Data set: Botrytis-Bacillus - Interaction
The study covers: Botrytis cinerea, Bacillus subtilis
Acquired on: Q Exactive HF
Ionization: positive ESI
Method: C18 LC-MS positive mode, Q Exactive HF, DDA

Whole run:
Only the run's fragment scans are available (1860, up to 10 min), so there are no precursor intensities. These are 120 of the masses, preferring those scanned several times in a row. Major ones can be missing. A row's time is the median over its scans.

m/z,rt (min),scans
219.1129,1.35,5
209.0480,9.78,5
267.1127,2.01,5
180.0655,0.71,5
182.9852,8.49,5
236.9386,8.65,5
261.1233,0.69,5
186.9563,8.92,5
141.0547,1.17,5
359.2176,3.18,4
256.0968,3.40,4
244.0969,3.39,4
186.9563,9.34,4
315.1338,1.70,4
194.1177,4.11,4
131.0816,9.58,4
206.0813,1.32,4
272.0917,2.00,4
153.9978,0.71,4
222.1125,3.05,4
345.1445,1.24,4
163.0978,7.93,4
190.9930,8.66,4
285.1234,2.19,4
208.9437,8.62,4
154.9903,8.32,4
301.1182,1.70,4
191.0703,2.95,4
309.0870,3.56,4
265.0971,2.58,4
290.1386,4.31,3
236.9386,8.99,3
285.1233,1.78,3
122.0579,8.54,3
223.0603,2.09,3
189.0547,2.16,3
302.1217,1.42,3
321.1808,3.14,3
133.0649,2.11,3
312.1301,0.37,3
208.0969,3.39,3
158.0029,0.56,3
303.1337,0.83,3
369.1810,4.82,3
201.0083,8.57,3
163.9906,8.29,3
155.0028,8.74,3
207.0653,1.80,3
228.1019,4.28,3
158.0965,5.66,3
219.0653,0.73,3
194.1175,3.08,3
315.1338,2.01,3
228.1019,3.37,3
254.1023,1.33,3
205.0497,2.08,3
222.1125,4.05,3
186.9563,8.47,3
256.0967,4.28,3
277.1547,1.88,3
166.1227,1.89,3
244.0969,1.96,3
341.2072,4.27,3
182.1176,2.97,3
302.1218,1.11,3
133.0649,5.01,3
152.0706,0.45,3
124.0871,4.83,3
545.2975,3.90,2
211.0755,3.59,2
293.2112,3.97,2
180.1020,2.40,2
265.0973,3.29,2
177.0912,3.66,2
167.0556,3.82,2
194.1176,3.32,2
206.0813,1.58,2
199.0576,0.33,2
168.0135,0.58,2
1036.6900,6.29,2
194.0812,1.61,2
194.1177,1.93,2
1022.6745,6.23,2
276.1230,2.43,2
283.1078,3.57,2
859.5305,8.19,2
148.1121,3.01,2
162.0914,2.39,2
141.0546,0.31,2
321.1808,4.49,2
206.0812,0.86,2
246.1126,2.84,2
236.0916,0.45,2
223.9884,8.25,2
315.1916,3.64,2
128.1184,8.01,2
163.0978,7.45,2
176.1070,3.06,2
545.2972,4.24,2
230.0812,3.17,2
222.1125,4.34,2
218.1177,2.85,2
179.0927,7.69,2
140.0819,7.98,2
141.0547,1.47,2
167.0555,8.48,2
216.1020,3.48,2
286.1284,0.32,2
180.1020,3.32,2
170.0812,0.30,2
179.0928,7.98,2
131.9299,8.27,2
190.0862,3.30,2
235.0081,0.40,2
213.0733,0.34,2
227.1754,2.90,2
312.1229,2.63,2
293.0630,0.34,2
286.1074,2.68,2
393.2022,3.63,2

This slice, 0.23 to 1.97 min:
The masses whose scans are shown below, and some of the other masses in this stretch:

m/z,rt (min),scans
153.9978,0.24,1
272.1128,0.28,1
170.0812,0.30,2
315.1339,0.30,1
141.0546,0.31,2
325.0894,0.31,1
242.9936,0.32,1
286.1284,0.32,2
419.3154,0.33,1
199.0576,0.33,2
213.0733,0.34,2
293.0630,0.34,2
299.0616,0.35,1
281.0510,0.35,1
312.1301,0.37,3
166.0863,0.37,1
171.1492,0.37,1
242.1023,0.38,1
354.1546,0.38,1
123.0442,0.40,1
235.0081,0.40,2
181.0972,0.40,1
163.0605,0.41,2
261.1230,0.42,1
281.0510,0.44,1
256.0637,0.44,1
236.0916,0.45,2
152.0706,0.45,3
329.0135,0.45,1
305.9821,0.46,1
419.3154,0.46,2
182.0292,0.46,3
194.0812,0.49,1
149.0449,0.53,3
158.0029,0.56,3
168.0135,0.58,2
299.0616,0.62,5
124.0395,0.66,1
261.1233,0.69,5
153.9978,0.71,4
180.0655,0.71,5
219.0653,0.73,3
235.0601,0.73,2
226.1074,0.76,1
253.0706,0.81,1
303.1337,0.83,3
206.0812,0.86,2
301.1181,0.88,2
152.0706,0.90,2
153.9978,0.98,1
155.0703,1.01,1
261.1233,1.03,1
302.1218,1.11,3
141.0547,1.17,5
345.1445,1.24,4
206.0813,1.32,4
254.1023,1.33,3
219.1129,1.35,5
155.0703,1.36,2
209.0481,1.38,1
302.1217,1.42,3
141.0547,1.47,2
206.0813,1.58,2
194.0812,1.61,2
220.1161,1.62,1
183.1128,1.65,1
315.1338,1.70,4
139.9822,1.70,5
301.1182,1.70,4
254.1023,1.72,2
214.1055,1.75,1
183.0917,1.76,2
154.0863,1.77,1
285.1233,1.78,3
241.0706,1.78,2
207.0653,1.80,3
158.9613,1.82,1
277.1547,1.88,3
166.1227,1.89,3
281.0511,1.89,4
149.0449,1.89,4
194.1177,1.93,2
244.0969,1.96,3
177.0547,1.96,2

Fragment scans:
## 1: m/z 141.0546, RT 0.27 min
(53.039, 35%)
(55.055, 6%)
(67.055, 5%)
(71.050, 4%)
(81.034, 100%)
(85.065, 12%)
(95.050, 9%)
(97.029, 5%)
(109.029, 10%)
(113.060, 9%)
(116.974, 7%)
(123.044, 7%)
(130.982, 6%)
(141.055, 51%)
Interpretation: Likely formula C7H8O3 ([M+H]+, ion C7H9O3+). (p = 0.72).
Ranked candidates for C7H8O3 [M+H]+:
COCc1ccc(C=O)o1, p=0.10
4-methoxycyclohex-4-ene-1,2-dione, COC1=CCC(=O)C(=O)C1, p=0.04
4-methoxycyclohex-4-ene-1,3-dione, COC1=CCC(=O)CC1=O, p=0.03
other, p=0.83
Peaks:
53.039 = C4H5+
55.055 = C4H7+
67.055 = C5H7+
81.034 = C5H5O+
85.065 = C5H9O+
95.050 = C6H7O+
97.029 = C5H5O2+
109.029 = C6H5O2+
113.060 = C6H9O2+
123.044 = C7H7O2+
141.055 = C7H9O3+ precursor

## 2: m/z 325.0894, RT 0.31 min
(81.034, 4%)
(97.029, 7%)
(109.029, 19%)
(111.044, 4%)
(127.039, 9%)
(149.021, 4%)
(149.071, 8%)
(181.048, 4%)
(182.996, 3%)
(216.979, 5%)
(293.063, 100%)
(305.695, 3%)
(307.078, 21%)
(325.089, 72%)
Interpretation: Likely formula C13H18O8 ([M+Na]+, ion C13H18NaO8+). (p = 0.95).
Peaks:
81.034 = C5H5O+
97.029 = C5H5O2+
109.029 = C6H5O2+
127.039 = C6H7O3+
181.048 = C7H10NaO4+
293.063 = C12H14NaO7+
325.089 = C13H18NaO8+ precursor

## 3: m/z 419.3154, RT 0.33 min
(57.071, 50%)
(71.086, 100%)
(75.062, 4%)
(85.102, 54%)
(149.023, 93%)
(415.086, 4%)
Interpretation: Likely formula C26H42O4 ([M+H]+, ion C26H43O4+). (p = 0.98).
Peaks:
57.071 = C4H9+
71.086 = C5H11+
85.102 = C6H13+
149.023 = C8H5O3+

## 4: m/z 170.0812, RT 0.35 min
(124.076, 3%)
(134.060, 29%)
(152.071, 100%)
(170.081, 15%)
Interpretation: pyridoxine, Cc1ncc(CO)c(CO)c1O; C8H11NO3, [M+H]+. No standard was run. (p = 0.91).
Ranked candidates for C8H11NO3 [M+H]+:
pyridoxine, Cc1ncc(CO)c(CO)c1O, p=0.91
other, p=0.09
Peaks:
134.060 = C8H8NO+
152.071 = C8H10NO2+
170.081 = C8H12NO3+ precursor

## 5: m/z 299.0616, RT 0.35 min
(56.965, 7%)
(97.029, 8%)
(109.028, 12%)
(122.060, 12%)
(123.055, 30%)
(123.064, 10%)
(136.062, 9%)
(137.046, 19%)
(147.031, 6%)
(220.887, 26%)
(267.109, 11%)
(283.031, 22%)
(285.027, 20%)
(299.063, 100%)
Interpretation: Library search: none. Formula: undetermined. Fragments with one fitting formula: 137.046 C5H5N4O+, 136.062 C5H6N5+. Often a marker: 136.062 (protonated adenine); isomers are possible.

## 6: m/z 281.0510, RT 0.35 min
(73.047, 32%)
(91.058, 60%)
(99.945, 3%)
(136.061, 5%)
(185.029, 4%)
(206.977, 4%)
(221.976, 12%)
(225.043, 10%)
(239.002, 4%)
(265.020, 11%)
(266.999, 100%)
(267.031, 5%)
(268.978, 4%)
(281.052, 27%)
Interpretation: Reads as siloxane background ion. (p = 0.95)

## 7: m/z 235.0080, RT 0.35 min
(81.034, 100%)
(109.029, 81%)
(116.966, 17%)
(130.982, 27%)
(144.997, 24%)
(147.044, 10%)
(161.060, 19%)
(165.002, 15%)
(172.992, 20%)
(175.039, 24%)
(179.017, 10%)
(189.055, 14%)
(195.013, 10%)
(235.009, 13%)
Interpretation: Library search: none. Formula: undetermined. Fragments with one fitting formula: 109.029 C6H5O2+, 81.034 C5H5O+.

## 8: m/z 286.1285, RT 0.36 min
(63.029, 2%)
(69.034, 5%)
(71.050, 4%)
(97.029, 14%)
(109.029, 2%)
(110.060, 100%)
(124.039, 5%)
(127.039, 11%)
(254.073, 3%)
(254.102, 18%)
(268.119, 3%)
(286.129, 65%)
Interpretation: Likely formula C13H19NO6 ([M+H]+, ion C13H20NO6+). (p = 0.98).
Ranked candidates for C13H19NO6 [M+H]+:
COC1C(CO)OC(Oc2ccc(N)cc2)C(O)C1O, p=0.05
2-(4-aminophenoxy)-6-(methoxymethyl)oxane-3,4,5-triol, COCC1OC(Oc2ccc(N)cc2)C(O)C(O)C1O, p=0.04
COC1C(O)C(CO)OC(Oc2ccc(N)cc2)C1O, p=0.04
other, p=0.87
Peaks:
69.034 = C4H5O+
71.050 = C4H7O+
97.029 = C5H5O2+
110.060 = C6H8NO+
124.039 = C6H6NO2+
127.039 = C6H7O3+
286.129 = C13H20NO6+ precursor

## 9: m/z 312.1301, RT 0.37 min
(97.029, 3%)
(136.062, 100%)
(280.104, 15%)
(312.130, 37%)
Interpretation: Likely formula C12H17N5O5 ([M+H]+, ion C12H18N5O5+). (p = 0.99).
Peaks:
136.062 = C5H6N5+
280.104 = C11H14N5O4+
312.130 = C12H18N5O5+ precursor

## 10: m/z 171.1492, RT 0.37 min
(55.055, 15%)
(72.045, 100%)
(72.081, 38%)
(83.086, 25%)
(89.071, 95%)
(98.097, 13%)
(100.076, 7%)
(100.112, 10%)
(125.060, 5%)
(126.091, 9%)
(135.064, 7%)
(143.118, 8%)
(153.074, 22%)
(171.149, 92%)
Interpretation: Likely formula C9H18N2O ([M+H]+, ion C9H19N2O+). (p = 0.87).
Ranked candidates for C9H18N2O [M+H]+:
3-Cyclohexyl-1,1-dimethylurea, CN(C)C(=O)NC1CCCCC1, p=0.26
other, p=0.74
Peaks:
55.055 = C4H7+
72.045 = C3H6NO+
72.081 = C4H10N+
83.086 = C6H11+
89.071 = C3H9N2O+
98.097 = C6H12N+
100.076 = C5H10NO+
100.112 = C6H14N+
126.091 = C7H12NO+
143.118 = C7H15N2O+
171.149 = C9H19N2O+ precursor

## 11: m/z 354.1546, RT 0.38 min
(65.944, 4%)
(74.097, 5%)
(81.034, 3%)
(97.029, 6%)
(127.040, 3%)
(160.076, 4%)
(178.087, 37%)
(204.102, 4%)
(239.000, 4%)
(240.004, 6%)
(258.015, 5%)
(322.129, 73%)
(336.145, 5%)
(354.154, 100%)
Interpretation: Ion formula C17H24NO7+; adduct and structure open. (p = 0.98).
Peaks:
74.097 = C4H12N+
81.034 = C5H5O+
97.029 = C5H5O2+
127.040 = C6H7O3+
160.076 = C10H10NO+
178.087 = C10H12NO2+
204.102 = C12H14NO2+
322.129 = C16H20NO6+
336.145 = C17H22NO6+
354.154 = C17H24NO7+ precursor

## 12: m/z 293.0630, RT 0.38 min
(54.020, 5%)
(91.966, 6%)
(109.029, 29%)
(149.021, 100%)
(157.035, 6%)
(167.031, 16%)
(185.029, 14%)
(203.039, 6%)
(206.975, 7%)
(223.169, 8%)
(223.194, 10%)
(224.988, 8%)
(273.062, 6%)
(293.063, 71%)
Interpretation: Ion formula C12H14NaO7+; adduct and structure open. This ion alone may not settle the call. (p = 0.98).
Peaks:
109.029 = C6H5O2+
149.021 = C6H6NaO3+
167.031 = C6H8NaO4+
293.063 = C12H14NaO7+ precursor

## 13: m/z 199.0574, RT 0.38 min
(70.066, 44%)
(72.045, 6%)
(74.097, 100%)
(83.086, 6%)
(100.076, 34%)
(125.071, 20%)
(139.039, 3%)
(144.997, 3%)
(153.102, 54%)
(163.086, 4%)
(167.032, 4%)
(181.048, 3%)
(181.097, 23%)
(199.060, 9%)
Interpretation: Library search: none. Formula: undetermined. Fragments with one fitting formula: 125.071 C6H9N2O+.

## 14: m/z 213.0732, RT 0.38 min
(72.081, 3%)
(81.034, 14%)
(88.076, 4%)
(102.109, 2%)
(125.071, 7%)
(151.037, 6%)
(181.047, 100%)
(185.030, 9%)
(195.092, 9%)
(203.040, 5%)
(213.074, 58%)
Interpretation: Likely formula C8H14O5 ([M+Na]+, ion C8H14NaO5+). (p = 0.90).
Peaks:
81.034 = C5H5O+
151.037 = C6H8NaO3+
181.047 = C7H10NaO4+
213.074 = C8H14NaO5+ precursor

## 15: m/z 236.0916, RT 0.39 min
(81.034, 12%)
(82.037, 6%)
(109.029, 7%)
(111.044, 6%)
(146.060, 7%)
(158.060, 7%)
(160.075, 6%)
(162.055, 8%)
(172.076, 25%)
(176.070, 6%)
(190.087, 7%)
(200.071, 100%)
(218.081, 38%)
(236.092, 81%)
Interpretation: Ion formula C12H14NO4+; adduct and structure open. (p = 1.00).
Peaks:
81.034 = C5H5O+
109.029 = C6H5O2+
111.044 = C6H7O2+
146.060 = C9H8NO+
158.060 = C10H8NO+
160.075 = C10H10NO+
162.055 = C9H8NO2+
172.076 = C11H10NO+
176.070 = C10H10NO2+
190.087 = C11H12NO2+
200.071 = C12H10NO2+
218.081 = C12H12NO3+
236.092 = C12H14NO4+ precursor

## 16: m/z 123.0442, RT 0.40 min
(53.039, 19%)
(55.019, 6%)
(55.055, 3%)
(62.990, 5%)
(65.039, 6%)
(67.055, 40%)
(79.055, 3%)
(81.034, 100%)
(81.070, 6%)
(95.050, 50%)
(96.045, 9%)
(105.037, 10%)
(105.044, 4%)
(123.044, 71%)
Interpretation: Ion formula C7H7O2+; adduct and structure open. (p = 1.00).
Peaks:
53.039 = C4H5+
55.019 = C3H3O+
65.039 = C5H5+
67.055 = C5H7+
81.034 = C5H5O+
95.050 = C6H7O+
123.044 = C7H7O2+ precursor

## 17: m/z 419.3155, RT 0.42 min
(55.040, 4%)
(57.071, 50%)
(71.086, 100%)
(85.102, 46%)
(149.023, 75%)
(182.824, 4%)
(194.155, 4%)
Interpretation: Likely formula C26H42O4 ([M+H]+, ion C26H43O4+). (p = 0.98). Likely class: Benzene and substituted derivatives.
Peaks:
57.071 = C4H9+
71.086 = C5H11+
85.102 = C6H13+
149.023 = C8H5O3+

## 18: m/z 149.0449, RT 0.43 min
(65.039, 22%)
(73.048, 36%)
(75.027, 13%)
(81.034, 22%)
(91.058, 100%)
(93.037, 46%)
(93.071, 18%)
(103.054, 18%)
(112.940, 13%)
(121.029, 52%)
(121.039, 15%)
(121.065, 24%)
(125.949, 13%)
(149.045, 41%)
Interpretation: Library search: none. Formula: undetermined. Fragments with one fitting formula: 81.034 C5H5O+.

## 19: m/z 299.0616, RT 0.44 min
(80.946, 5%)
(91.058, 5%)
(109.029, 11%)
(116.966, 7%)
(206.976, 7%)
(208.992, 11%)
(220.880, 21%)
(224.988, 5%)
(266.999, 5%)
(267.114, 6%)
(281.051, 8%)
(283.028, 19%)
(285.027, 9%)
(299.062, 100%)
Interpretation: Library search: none. Formula: undetermined. Losses from the precursor: H2O to 281.051.

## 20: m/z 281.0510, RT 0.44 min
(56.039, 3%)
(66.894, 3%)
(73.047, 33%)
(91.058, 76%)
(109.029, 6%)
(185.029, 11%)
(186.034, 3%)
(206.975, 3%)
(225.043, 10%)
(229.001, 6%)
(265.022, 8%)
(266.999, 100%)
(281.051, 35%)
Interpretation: Reads as siloxane background ion. (p = 0.95)

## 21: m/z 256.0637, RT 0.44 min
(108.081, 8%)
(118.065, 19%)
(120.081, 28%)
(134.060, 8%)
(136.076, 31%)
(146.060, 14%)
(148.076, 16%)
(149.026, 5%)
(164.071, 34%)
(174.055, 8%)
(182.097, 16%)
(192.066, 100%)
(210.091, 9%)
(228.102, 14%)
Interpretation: Ion C11H14NO4S+; neutral C11H13NO4S, RDBE 6; structure open.
Peaks:
108.081 = C7H10N+
118.065 = C8H8N+
120.081 = C8H10N+
134.060 = C8H8NO+
136.076 = C8H10NO+
146.060 = C9H8NO+
148.076 = C9H10NO+
164.071 = C9H10NO2+
174.055 = C10H8NO2+
192.066 = C10H10NO3+

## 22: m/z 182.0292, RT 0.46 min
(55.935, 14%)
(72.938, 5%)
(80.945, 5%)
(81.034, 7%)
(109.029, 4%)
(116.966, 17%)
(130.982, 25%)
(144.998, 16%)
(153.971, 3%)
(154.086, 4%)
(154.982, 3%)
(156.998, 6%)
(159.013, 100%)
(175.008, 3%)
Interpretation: Reads as inorganic or metal-containing ion. A better scan would help confirm this. (p = 0.78)

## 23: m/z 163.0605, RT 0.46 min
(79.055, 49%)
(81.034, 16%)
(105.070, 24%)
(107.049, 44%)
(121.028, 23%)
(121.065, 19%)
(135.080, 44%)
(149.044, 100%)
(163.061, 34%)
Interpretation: Reads as siloxane background ion. (p = 0.95)

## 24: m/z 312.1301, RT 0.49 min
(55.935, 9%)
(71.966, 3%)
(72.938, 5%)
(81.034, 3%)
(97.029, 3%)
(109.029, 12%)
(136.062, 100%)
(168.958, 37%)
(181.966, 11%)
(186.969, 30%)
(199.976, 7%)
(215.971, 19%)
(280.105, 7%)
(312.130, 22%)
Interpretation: Likely formula C12H17N5O5 ([M+H]+, ion C12H18N5O5+). (p = 0.82).
Peaks:
109.029 = C6H5O2+
136.062 = C5H6N5+
280.105 = C11H14N5O4+
312.130 = C12H18N5O5+ precursor

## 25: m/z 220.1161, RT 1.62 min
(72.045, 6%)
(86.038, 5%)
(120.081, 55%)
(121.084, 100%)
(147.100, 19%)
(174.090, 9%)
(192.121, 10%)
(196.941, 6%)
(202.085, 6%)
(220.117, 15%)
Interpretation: Ion formula C12H15N2O2+; adduct and structure open. The selected precursor is its M+1 isotope peak.

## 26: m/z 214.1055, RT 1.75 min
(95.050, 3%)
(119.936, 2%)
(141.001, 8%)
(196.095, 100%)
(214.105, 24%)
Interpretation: Likely formula C8H17NO4 ([M+Na]+, ion C8H17NNaO4+). A better scan would help confirm this. (p = 0.71).
Peaks:
196.095 = C8H15NNaO3+
214.105 = C8H17NNaO4+ precursor

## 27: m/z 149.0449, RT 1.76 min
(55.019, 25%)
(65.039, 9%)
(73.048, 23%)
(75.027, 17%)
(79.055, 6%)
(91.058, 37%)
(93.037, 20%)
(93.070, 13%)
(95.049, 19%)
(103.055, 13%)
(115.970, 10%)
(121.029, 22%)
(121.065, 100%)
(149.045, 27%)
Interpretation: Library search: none. Formula: undetermined. Fragments with one fitting formula: 95.049 C6H7O+, 79.055 C6H7+.

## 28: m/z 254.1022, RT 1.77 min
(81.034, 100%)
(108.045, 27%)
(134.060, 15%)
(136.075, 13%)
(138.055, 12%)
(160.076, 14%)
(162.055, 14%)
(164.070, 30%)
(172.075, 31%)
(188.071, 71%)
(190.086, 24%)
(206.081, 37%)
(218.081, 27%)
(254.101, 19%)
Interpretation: Likely formula C12H15NO5 ([M+H]+, ion C12H16NO5+). (p = 0.71).
Ranked candidates for C12H15NO5 [M+H]+:
O=Cc1ccc2n1CC1(CC(O)C(CO)O1)OC2, p=0.27
O=Cc1ccc2n1CC1(CC(O)C(O)CO1)OC2, p=0.15
O=Cc1ccc2n1CC1(CC2)OC(O)C(CO)O1, p=0.05
other, p=0.53
Peaks:
81.034 = C5H5O+
108.045 = C6H6NO+
134.060 = C8H8NO+
136.075 = C8H10NO+
138.055 = C7H8NO2+
160.076 = C10H10NO+
162.055 = C9H8NO2+
164.070 = C9H10NO2+
172.075 = C11H10NO+
188.071 = C11H10NO2+
190.086 = C11H12NO2+
206.081 = C11H12NO3+
218.081 = C12H12NO3+
254.101 = C12H16NO5+ precursor

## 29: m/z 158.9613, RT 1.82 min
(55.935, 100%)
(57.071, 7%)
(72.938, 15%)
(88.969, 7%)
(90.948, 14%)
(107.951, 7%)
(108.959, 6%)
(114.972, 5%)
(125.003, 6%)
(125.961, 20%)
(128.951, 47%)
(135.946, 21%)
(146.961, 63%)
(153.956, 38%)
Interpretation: Reads as salt cluster ion. (p = 0.80)

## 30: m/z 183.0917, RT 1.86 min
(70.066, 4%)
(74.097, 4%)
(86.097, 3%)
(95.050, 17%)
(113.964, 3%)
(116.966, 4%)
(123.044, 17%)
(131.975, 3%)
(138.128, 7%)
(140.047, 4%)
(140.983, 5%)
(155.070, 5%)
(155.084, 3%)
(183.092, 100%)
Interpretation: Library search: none. Formula: undetermined. Fragments with one fitting formula: 86.097 C5H12N+, 74.097 C4H12N+. Often a marker: 86.097 (leucine or isoleucine immonium); isomers are possible.

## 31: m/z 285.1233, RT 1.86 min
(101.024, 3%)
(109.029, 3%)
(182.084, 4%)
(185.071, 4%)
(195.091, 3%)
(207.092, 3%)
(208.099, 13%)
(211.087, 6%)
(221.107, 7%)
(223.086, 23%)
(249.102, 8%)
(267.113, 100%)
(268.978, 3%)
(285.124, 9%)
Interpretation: [M+H]+ of C16H16N2O3; a weak lead is Fusarindole D, O=C(CCC(O)CO)c1nccc2c1[nH]c1ccccc12 or something close to it. (p = 0.51). Likely class: Harmala alkaloids.
Ranked candidates for C16H16N2O3 [M+H]+:
Fusarindole D, O=C(CCC(O)CO)c1nccc2c1[nH]c1ccccc12, p=0.31
Fusarindole E, O=C(c1nccc2c1[nH]c1ccccc12)C(O)CCCO, p=0.08
CC(O)C(O)CC(=O)c1nccc2c1[nH]c1ccccc12 (in silico), p=0.03
other, p=0.58
Peaks:
185.071 = C11H9N2O+
208.099 = C14H12N2+•
211.087 = C13H11N2O+
221.107 = C15H13N2+
223.086 = C14H11N2O+
249.102 = C16H13N2O+
267.113 = C16H15N2O2+
285.124 = C16H17N2O3+ precursor

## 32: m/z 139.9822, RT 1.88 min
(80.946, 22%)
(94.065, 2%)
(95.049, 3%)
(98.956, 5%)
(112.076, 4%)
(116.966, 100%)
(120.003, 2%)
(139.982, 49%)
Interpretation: Reads as inorganic or metal-containing ion. (p = 0.80)

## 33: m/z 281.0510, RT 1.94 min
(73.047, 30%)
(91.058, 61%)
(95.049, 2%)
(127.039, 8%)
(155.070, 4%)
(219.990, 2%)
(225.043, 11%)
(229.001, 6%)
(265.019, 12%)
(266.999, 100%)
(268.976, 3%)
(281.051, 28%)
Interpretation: Reads as siloxane background ion. (p = 0.95)

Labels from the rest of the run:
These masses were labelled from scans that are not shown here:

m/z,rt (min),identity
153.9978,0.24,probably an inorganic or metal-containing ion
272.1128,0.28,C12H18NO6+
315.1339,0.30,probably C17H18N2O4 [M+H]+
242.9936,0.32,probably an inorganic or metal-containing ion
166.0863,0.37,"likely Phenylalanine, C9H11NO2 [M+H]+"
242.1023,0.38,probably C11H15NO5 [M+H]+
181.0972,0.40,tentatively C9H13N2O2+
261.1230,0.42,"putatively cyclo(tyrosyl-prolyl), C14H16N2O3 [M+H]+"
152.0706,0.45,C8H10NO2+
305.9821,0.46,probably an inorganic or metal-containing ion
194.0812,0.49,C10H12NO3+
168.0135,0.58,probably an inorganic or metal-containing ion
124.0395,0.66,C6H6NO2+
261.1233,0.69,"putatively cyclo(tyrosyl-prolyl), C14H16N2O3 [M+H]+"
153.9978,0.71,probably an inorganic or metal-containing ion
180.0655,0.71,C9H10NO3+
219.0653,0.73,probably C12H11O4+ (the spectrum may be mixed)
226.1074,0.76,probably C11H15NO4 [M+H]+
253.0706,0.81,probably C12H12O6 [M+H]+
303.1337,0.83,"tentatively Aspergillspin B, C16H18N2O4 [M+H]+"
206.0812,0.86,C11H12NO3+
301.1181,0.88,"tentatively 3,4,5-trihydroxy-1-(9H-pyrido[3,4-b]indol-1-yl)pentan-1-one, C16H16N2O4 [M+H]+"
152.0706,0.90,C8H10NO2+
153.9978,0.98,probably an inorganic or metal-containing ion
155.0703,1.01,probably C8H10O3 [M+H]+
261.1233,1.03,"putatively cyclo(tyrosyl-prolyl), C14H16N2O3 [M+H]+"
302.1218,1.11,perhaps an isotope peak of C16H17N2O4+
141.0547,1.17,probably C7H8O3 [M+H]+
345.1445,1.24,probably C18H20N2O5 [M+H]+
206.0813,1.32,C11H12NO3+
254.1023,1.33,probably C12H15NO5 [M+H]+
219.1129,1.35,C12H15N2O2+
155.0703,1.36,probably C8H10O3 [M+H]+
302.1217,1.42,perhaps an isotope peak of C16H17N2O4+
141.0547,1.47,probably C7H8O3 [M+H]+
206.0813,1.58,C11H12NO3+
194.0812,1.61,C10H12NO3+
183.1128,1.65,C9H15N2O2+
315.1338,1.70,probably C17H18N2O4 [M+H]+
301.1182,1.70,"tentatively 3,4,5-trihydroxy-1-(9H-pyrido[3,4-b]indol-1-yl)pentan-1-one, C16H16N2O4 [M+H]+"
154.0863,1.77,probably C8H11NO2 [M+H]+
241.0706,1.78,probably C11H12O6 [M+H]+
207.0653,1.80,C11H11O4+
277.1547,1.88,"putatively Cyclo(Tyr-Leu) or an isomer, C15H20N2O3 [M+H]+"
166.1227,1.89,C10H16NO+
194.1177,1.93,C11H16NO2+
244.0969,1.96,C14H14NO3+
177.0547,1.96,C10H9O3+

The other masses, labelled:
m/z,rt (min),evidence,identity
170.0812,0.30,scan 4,"pyridoxine, C8H11NO3 [M+H]+"
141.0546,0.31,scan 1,probably C7H8O3 [M+H]+
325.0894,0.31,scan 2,probably C13H18O8 [M+Na]+
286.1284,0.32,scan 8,probably C13H19NO6 [M+H]+
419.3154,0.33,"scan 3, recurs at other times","probably C26H42O4 [M+H]+ (perhaps background, or a peak's tail)"
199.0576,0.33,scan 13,unlabelled
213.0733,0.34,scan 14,probably C8H14O5 [M+Na]+
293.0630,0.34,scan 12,probably C12H14NaO7+
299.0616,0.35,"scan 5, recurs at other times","unlabelled (perhaps background, or a peak's tail)"
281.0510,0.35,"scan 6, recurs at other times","probably a siloxane background ion (perhaps background, or a peak's tail)"
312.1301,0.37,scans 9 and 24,probably C12H17N5O5 [M+H]+
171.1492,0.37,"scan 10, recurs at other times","probably C9H18N2O [M+H]+ (perhaps background, or a peak's tail)"
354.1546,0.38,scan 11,C17H24NO7+
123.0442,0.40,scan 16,C7H7O2+
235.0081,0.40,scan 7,unlabelled
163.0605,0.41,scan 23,probably a siloxane background ion
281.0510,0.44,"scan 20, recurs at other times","probably a siloxane background ion (perhaps background, or a peak's tail)"
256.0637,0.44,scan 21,C11H14NO4S+
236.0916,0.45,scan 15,C12H14NO4+
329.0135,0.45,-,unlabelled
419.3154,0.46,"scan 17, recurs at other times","probably C26H42O4 [M+H]+ (perhaps background, or a peak's tail)"
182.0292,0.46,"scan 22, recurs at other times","probably an inorganic or metal-containing ion (perhaps background, or a peak's tail)"
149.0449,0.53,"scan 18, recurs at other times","unlabelled (perhaps background, or a peak's tail)"
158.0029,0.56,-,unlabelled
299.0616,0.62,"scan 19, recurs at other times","unlabelled (perhaps background, or a peak's tail)"
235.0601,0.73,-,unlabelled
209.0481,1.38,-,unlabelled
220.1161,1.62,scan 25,perhaps an isotope peak of C12H15N2O2+
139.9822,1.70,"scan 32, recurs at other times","probably an inorganic or metal-containing ion (perhaps background, or a peak's tail)"
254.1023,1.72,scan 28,probably C12H15NO5 [M+H]+
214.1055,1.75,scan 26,probably C8H17NO4 [M+Na]+
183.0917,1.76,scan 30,unlabelled
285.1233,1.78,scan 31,"tentatively Fusarindole D or an isomer, C16H16N2O3 [M+H]+"
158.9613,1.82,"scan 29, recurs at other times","probably a salt cluster ion (perhaps background, or a peak's tail)"
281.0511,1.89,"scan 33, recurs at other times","probably a siloxane background ion (perhaps background, or a peak's tail)"
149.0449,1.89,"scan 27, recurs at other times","unlabelled (perhaps background, or a peak's tail)"